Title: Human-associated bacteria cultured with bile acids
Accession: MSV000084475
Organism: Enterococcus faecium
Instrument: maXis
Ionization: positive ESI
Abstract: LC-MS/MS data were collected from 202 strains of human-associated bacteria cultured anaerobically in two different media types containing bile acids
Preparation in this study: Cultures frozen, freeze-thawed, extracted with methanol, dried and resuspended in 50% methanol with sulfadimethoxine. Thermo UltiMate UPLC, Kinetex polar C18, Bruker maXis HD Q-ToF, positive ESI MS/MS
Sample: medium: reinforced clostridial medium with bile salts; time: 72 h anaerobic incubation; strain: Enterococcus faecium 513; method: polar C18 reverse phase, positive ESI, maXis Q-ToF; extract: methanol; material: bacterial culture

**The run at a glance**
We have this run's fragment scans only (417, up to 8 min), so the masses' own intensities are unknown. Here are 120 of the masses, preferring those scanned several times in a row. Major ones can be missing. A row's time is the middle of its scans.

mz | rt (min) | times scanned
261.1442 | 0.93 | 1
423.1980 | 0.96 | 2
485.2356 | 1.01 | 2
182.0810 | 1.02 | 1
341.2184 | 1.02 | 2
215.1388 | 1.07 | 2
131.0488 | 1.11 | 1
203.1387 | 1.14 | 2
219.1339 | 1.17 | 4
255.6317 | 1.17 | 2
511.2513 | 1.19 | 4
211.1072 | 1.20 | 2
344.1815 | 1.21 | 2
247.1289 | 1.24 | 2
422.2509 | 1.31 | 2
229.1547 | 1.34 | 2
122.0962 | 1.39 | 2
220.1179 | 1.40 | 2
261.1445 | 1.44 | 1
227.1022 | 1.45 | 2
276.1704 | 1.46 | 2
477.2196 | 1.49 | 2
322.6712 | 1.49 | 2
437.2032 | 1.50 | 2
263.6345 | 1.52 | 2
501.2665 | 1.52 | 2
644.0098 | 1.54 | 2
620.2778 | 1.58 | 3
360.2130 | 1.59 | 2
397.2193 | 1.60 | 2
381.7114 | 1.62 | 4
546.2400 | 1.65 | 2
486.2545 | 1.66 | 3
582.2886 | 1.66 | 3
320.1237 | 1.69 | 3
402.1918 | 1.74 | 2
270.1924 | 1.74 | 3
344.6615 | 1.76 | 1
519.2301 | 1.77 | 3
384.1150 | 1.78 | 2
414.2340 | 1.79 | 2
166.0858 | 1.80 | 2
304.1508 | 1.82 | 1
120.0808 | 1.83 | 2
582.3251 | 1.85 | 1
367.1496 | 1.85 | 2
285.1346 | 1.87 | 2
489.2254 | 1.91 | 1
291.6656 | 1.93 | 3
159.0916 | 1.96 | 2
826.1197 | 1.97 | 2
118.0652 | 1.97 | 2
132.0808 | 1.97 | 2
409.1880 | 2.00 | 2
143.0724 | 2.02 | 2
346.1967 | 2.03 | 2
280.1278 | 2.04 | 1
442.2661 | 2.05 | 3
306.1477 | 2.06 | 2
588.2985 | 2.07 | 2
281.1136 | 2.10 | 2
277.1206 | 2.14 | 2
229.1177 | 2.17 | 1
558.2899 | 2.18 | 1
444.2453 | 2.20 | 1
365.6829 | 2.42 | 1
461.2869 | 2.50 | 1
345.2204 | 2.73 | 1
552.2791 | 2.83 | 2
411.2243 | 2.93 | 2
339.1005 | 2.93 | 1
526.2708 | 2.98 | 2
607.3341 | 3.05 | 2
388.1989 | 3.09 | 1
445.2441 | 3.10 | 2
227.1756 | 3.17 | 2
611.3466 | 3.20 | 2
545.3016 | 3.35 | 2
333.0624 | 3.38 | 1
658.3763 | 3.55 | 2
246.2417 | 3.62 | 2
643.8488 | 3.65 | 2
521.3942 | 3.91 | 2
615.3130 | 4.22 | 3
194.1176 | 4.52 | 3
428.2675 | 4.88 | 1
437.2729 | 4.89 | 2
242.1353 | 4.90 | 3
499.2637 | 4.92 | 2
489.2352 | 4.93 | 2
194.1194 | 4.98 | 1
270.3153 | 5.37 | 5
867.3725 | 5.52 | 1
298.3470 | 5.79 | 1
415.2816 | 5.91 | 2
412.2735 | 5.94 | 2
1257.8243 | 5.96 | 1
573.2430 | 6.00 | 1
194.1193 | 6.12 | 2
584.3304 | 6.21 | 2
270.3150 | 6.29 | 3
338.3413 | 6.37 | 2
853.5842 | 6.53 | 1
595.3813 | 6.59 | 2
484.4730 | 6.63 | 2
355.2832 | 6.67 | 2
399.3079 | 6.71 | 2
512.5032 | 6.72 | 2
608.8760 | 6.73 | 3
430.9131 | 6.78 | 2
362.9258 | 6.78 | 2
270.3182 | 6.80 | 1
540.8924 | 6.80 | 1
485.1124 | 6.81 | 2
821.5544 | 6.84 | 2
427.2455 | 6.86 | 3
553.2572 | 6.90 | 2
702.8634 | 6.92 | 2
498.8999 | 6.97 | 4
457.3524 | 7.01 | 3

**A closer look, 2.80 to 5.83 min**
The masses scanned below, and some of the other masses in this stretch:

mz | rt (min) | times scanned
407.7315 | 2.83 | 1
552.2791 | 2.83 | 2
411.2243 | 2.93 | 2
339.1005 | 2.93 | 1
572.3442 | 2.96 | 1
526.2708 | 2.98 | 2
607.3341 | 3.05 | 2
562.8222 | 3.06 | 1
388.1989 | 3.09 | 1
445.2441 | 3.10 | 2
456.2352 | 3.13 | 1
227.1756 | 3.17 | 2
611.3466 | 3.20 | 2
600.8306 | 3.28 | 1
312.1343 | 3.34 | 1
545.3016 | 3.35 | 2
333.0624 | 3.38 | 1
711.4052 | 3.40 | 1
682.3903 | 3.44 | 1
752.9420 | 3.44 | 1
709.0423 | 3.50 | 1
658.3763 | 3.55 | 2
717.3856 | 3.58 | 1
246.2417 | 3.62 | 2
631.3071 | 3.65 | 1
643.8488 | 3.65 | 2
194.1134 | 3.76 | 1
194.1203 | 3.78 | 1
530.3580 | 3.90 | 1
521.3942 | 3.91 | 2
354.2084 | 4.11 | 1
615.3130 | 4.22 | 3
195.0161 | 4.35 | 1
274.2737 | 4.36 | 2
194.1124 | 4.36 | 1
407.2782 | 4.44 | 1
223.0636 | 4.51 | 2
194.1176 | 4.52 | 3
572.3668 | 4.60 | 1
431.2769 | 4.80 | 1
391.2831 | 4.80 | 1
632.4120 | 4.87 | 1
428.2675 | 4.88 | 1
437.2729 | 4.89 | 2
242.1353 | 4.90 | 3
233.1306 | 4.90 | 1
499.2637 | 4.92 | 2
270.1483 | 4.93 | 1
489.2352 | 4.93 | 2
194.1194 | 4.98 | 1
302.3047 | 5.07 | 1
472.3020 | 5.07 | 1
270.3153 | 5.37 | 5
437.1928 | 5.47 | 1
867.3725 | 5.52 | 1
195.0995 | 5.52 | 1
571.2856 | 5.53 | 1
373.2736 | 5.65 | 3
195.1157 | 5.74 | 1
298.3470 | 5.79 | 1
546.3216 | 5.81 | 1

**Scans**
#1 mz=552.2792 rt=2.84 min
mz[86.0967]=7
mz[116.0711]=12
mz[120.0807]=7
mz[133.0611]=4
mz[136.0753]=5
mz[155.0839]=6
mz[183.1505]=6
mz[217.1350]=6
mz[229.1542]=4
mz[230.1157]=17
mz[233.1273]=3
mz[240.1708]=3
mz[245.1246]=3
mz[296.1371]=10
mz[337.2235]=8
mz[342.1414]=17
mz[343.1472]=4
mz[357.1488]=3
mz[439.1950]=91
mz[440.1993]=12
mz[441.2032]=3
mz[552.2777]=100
Tentatively CCC(C)C(NC(=O)C1CCCN1C(=O)C(Cc1ccccc1)NC(=O)C1CCCN1C(=O)CN)C(=O)O or a related isomer (C27H39N5O6, [M+Na]+).
Candidates for C27H39N5O6 [M+Na]+, with the chance of each: CCC(C)C(NC(=O)C1CCCN1C(=O)C(Cc1ccccc1)NC(=O)C1CCCN1C(=O)CN)C(=O)O 0.11; CC(C)CC(NC(=O)C1CCCN1C(=O)C(Cc1ccccc1)NC(=O)C1CCCN1C(=O)CN)C(=O)O 0.05; none of these 0.84
Peaks: 86.0967 C5H12N+; 116.0711 C5H10NO2+; 120.0807 C8H10N+; 133.0611 C4H9N2O3+; 136.0753 C8H10NO+; 229.1542 C11H21N2O3+; 230.1157 C12H17NNaO2+; 296.1371 C15H19N3NaO2+; 552.2777 C27H39N5NaO6+ precursor

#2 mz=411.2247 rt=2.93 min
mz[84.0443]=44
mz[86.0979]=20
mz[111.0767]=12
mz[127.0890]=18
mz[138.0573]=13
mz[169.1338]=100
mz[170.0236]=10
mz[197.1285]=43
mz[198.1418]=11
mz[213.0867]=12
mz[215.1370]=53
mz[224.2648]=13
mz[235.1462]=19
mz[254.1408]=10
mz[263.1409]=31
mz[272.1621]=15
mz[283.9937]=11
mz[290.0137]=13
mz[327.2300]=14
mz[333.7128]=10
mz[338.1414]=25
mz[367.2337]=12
Ion formula probably C19H31N4O6+.
Peaks: 84.0443 C4H6NO+; 169.1338 C9H17N2O+; 197.1285 C10H17N2O2+; 213.0867 C9H13N2O4+ (C10H18N2O2 lost); 254.1408 C16H18N2O+•; 263.1409 C17H17N3+•; 367.2337 C18H31N4O4+ (CO2 lost)

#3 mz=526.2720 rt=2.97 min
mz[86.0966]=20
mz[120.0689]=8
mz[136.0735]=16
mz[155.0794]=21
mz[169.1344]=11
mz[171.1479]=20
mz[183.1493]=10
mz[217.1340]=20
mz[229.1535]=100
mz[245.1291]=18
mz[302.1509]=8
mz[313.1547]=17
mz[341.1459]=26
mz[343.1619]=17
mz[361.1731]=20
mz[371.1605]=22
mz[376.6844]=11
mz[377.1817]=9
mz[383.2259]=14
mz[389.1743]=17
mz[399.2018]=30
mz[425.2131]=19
Low-mass fragments fit 169.1344 C9H17N2O+, 86.0966 C5H12N+.

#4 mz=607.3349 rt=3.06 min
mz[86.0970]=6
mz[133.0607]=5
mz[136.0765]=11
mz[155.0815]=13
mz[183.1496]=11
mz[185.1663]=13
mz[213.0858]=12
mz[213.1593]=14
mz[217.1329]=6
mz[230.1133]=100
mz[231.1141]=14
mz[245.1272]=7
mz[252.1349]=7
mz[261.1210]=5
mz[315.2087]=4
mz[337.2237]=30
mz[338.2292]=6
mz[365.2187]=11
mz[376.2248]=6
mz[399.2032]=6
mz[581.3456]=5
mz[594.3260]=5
Low-mass fragments fit 136.0765 C8H10NO+, 86.0970 C5H12N+.

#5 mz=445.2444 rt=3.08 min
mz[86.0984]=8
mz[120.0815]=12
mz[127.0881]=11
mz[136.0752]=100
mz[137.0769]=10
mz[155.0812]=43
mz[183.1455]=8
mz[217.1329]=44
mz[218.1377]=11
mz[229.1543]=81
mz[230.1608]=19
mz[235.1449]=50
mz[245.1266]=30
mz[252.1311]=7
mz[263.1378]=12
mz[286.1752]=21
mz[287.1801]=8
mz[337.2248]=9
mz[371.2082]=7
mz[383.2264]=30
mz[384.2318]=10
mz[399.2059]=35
Formula candidates: C23H33N4O5+, score 0.12. Low-mass fragments fit 120.0815 C8H10N+.

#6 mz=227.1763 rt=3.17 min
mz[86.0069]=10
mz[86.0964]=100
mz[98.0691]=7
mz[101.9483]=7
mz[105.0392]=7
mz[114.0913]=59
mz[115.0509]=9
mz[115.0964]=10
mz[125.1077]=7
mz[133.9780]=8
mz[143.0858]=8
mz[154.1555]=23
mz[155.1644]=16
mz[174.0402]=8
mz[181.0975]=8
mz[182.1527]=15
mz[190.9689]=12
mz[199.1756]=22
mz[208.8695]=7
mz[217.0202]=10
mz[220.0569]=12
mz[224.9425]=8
Ion formula probably C12H23N2O2+. Class: Carboxylic acids and derivatives.
Peaks: 86.0964 C5H12N+ (C7H11NO2 lost); 114.0913 C6H12NO+ (C6H11NO lost); 115.0509 C4H7N2O2+ (C8H16 lost); 125.1077 C7H13N2+ (C5H10O2 lost)

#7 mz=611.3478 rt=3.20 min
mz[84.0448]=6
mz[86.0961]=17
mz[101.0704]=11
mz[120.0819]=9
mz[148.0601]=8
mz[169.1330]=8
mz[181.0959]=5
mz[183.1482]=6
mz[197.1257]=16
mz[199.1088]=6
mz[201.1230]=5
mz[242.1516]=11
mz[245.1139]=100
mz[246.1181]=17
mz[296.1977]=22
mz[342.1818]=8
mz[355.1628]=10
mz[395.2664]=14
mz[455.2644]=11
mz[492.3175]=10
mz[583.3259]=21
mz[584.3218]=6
Low-mass fragments fit 101.0704 C4H9N2O+, 86.0961 C5H12N+, 84.0448 C4H6NO+.

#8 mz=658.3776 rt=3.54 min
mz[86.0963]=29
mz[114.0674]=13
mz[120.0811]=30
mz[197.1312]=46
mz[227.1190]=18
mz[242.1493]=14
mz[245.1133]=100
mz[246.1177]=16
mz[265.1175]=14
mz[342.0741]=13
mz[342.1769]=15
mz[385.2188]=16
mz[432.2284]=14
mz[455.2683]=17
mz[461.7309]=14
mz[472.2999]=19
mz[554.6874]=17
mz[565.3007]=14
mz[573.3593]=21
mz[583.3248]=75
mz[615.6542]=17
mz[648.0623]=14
Low-mass fragments fit 120.0811 C8H10N+, 86.0963 C5H12N+.

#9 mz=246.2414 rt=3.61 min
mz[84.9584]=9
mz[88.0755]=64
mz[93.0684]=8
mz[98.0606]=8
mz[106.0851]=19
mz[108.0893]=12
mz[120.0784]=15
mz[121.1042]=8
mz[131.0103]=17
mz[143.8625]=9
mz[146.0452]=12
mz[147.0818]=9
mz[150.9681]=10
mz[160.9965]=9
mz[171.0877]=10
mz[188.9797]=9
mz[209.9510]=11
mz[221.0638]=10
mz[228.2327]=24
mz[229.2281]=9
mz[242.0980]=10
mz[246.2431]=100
Ion formula C14H32NO2+; adduct and structure open. A better scan would help confirm this.

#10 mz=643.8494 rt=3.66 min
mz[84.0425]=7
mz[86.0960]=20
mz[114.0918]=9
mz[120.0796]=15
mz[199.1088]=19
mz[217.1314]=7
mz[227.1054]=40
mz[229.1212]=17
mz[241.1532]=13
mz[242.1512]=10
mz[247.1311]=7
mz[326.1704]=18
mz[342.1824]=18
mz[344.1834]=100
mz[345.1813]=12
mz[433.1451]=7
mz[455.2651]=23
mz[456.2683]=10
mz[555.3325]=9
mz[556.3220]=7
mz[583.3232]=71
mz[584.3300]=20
Low-mass fragments fit 114.0918 C6H12NO+, 86.0960 C5H12N+.

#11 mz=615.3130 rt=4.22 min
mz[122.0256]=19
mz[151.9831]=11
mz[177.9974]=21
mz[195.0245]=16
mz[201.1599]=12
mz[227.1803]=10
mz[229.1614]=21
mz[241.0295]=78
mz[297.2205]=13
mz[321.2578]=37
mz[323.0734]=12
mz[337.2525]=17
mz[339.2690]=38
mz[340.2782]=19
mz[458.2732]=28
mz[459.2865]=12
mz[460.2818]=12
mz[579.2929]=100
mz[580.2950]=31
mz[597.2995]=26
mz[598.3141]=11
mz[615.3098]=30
C30H51N2O7S2+; most likely C30H50N2O7S2 as [M+H]+. No structure assigned. Class: Steroids and steroid derivatives.
Candidates for C30H50N2O7S2 [M+H]+, with the chance of each: CC(CCC(=O)NC(CSSCC(N)C(=O)O)C(=O)O)C1CCC2C3CCC4CC(O)CCC4(C)C3CC(O)C12C (in silico) 0.23; none of these 0.77
Peaks: 177.9974 C4H4NO7+; 201.1599 C10H21N2O2+; 227.1803 C17H23+; 229.1614 C13H25OS+; 297.2205 C21H29O+; 339.2690 C24H35O+; 579.2929 C30H47N2O5S2+ (2 H2O lost); 597.2995 C30H49N2O6S2+ (H2O lost); 615.3098 C30H51N2O7S2+ precursor

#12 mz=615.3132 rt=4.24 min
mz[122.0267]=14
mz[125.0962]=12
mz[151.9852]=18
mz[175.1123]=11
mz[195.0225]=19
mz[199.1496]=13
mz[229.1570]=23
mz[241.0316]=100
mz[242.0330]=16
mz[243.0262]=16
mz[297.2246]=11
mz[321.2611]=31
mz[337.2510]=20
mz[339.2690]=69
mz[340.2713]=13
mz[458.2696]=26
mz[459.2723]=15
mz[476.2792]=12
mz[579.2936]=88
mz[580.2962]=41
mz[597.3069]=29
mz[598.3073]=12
C30H51N2O7S2+; most likely C30H50N2O7S2 as [M+H]+. No structure assigned.
Candidates for C30H50N2O7S2 [M+H]+, with the chance of each: CC(CCC(=O)NC(CSSCC(N)C(=O)O)C(=O)O)C1CCC2C3CCC4CC(O)CCC4(C)C3CC(O)C12C (in silico) 0.18; CC(CCC(=O)NC(CSSCC(N)C(=O)O)C(=O)O)C1CCC2C3C(O)CC4CC(O)CCC4(C)C3CCC12C (in silico) 0.03; none of these 0.79
Peaks: 122.0267 C3H8NO2S+; 125.0962 C8H13O+; 175.1123 C12H15O+; 297.2246 C18H33OS+; 321.2611 C21H37S+; 339.2690 C24H35O+; 579.2936 C30H47N2O5S2+ (2 H2O lost)

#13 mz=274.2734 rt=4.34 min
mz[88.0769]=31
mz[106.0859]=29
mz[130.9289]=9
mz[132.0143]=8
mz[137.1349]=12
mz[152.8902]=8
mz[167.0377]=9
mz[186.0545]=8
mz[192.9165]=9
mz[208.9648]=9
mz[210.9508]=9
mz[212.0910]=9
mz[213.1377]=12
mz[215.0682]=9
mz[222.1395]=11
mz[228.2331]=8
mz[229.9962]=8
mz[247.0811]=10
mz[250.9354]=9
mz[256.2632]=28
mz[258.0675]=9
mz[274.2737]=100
Ion formula probably C16H36NO2+.

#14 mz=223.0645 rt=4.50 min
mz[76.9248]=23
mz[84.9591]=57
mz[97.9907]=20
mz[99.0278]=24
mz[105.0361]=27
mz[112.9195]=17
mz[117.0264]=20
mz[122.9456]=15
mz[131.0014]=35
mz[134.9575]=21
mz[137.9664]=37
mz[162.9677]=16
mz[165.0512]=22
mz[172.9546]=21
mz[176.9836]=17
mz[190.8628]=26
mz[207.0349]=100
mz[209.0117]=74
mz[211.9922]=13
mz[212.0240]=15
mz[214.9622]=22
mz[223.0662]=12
Ion formula probably C9H19S3+. A better scan would help confirm this. Much of the strong signal is not assigned to this ion.

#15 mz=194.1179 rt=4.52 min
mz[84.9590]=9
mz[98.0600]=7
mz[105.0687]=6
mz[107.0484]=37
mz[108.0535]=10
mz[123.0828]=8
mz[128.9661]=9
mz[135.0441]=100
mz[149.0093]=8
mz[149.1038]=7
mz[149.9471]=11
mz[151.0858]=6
Ion formula probably C11H16NO2+. A better scan would help confirm this.
Peaks: 98.0600 C5H8NO+ (C6H8O lost); 107.0484 C7H7O+ (C4H9NO lost); 135.0441 C8H7O2+ (C3H9N lost)

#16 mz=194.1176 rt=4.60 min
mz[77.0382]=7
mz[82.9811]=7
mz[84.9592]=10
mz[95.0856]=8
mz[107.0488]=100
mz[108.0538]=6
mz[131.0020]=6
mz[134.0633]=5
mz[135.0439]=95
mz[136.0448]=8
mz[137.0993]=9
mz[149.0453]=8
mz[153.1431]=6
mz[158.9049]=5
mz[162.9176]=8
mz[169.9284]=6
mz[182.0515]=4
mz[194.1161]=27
Ion formula C11H16NO2+; adduct and structure open. A better scan would help confirm this.
Peaks: 77.0382 C6H5+ (C5H11NO2 lost); 95.0856 C7H11+ (C4H5NO2 lost); 107.0488 C7H7O+ (C4H9NO lost); 135.0439 C8H7O2+ (C3H9N lost); 194.1161 C11H16NO2+ precursor

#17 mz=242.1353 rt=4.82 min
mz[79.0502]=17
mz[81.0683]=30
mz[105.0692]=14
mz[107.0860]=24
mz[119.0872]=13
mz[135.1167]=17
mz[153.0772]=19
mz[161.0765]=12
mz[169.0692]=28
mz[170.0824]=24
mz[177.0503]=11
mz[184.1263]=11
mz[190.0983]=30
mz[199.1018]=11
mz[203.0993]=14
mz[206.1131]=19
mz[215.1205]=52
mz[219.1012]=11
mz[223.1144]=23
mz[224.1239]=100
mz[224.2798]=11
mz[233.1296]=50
Neutral losses: H2O to 224.1239, 2 H2O to 206.1131.

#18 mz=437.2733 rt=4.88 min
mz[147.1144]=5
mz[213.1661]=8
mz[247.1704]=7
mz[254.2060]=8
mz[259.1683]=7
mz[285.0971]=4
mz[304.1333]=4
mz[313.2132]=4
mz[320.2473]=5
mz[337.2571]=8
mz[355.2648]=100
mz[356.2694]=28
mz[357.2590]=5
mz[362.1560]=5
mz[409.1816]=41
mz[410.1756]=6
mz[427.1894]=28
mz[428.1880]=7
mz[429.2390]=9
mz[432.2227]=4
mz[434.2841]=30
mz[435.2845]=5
Ion formula probably C25H41O4S+. A better scan would help confirm this.

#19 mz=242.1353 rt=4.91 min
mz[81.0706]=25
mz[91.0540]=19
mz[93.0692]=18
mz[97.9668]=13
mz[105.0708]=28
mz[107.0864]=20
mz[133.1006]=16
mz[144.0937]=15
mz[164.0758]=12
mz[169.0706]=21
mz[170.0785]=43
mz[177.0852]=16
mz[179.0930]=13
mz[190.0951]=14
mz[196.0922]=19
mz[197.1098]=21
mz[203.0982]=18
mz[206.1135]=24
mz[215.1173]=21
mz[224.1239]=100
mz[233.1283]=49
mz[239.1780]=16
Neutral losses: H2O to 224.1239, 2 H2O to 206.1135, C2H6O to 196.0922.

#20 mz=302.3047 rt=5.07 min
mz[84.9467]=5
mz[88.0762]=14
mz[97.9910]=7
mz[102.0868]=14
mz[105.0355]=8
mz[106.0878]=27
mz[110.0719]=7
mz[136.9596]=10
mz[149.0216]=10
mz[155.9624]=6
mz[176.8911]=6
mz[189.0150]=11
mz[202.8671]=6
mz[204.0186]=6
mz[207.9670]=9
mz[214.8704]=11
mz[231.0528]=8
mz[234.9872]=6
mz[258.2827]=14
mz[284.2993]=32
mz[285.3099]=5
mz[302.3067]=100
Ion formula probably C18H40NO2+. Much of the strong signal is not assigned to this ion.

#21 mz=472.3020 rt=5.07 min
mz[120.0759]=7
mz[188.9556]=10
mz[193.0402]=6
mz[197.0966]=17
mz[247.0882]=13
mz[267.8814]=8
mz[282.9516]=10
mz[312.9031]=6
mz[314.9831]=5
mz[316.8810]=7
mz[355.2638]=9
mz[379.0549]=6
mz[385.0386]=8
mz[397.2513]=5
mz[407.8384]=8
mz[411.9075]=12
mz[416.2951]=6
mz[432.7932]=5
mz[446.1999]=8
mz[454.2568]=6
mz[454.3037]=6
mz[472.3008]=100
Ion formula probably C26H43NNaO5+. A better scan would help confirm this.

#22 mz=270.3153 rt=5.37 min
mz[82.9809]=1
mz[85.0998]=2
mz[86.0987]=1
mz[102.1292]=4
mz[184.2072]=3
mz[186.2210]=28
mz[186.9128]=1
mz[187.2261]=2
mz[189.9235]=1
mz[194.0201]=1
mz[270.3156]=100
Ion formula C18H40N+; adduct and structure open. A better scan would help confirm this.
Peaks: 186.2210 C12H28N+ (C6H12 lost); 270.3156 C18H40N+ precursor

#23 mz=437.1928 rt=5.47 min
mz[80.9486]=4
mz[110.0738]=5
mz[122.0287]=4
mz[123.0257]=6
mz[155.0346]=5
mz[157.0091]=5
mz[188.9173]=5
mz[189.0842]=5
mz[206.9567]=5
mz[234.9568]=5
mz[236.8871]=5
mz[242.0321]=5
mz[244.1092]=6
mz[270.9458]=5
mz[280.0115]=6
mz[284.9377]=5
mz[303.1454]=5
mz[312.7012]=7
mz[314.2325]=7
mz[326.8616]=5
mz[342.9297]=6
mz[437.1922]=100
Ion formula probably C24H30NaO6+. A better scan would help confirm this.

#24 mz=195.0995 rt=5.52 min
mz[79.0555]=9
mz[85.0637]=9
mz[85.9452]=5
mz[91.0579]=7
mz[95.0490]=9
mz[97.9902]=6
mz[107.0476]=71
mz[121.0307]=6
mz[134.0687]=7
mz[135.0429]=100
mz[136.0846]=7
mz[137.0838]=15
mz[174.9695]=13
Ion formula probably C9H16NaO3+. A better scan would help confirm this.

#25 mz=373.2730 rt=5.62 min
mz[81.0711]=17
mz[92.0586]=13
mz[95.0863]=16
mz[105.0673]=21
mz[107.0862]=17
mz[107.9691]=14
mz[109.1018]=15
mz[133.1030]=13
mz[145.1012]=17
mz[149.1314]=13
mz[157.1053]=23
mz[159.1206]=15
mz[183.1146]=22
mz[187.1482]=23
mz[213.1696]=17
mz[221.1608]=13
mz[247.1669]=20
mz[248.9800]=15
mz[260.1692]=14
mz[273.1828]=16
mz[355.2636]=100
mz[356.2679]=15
Ion formula C24H37O3+; adduct and structure open.

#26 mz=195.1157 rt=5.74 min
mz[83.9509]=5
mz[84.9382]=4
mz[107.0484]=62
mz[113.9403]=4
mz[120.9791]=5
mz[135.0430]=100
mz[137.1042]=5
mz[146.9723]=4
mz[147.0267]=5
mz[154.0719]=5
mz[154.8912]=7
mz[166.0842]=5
Ion formula probably C15H15+. May be an in-source fragment. Much of the strong signal is not assigned to this ion.

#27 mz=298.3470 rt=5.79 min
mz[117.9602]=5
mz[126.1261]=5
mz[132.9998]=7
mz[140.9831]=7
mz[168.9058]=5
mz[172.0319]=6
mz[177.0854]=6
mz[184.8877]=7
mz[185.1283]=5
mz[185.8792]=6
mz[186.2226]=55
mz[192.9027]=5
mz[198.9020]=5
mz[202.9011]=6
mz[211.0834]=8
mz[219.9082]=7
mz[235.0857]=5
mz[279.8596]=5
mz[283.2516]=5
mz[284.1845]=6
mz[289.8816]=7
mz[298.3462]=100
Ion formula C20H44N+; adduct and structure open.

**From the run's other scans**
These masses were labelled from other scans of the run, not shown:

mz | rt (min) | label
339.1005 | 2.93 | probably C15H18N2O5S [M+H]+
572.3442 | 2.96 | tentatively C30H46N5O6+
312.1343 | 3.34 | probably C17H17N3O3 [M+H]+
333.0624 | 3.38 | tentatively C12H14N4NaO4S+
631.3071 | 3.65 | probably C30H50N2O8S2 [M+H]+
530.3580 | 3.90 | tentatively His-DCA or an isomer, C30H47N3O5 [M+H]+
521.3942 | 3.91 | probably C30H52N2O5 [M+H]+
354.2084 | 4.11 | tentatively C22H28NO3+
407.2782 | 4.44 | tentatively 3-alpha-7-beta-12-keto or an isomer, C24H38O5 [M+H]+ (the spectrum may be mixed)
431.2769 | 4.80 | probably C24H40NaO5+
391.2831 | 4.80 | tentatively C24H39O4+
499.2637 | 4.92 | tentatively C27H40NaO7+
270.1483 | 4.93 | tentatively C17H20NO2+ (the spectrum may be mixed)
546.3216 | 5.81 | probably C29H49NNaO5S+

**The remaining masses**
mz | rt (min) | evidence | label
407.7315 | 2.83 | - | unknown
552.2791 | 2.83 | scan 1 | tentatively CCC(C)C(NC(=O)C1CCCN1C(=O)C(Cc1ccccc1)NC(=O)C1CCCN1C(=O)CN)C(=O)O or an isomer, C27H39N5O6 [M+Na]+
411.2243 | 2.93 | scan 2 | tentatively C19H31N4O6+
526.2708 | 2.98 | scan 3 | unknown
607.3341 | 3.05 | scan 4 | unknown
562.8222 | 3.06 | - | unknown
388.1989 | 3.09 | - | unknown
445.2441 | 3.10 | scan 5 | unknown
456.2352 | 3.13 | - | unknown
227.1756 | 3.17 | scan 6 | tentatively C12H23N2O2+
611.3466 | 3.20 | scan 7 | unknown
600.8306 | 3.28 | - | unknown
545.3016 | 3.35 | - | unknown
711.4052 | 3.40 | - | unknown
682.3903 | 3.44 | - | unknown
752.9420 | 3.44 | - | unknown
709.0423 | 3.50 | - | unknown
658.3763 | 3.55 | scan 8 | unknown
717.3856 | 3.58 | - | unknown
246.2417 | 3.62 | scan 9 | probably C14H32NO2+
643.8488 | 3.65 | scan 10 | unknown
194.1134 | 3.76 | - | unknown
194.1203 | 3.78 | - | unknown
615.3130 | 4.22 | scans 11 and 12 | probably C30H50N2O7S2 [M+H]+
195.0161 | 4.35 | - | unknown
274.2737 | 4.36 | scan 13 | tentatively C16H36NO2+
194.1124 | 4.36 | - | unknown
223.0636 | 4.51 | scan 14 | tentatively C9H19S3+ (the spectrum may be mixed)
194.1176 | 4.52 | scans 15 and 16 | tentatively C11H16NO2+
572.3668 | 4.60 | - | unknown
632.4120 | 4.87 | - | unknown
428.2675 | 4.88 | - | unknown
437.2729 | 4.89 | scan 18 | tentatively C25H41O4S+
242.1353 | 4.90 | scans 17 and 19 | unknown
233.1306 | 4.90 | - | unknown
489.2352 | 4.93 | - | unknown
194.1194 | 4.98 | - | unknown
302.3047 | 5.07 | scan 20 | tentatively C18H40NO2+ (the spectrum may be mixed)
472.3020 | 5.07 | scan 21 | tentatively C26H43NNaO5+
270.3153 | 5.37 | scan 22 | probably C18H40N+
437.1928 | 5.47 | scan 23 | tentatively C24H30NaO6+
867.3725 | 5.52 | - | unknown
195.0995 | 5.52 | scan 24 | tentatively C9H16NaO3+
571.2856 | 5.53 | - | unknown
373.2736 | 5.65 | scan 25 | probably C24H37O3+
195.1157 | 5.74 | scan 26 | tentatively C15H15+ (the spectrum may be mixed)
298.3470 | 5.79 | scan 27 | probably C20H44N+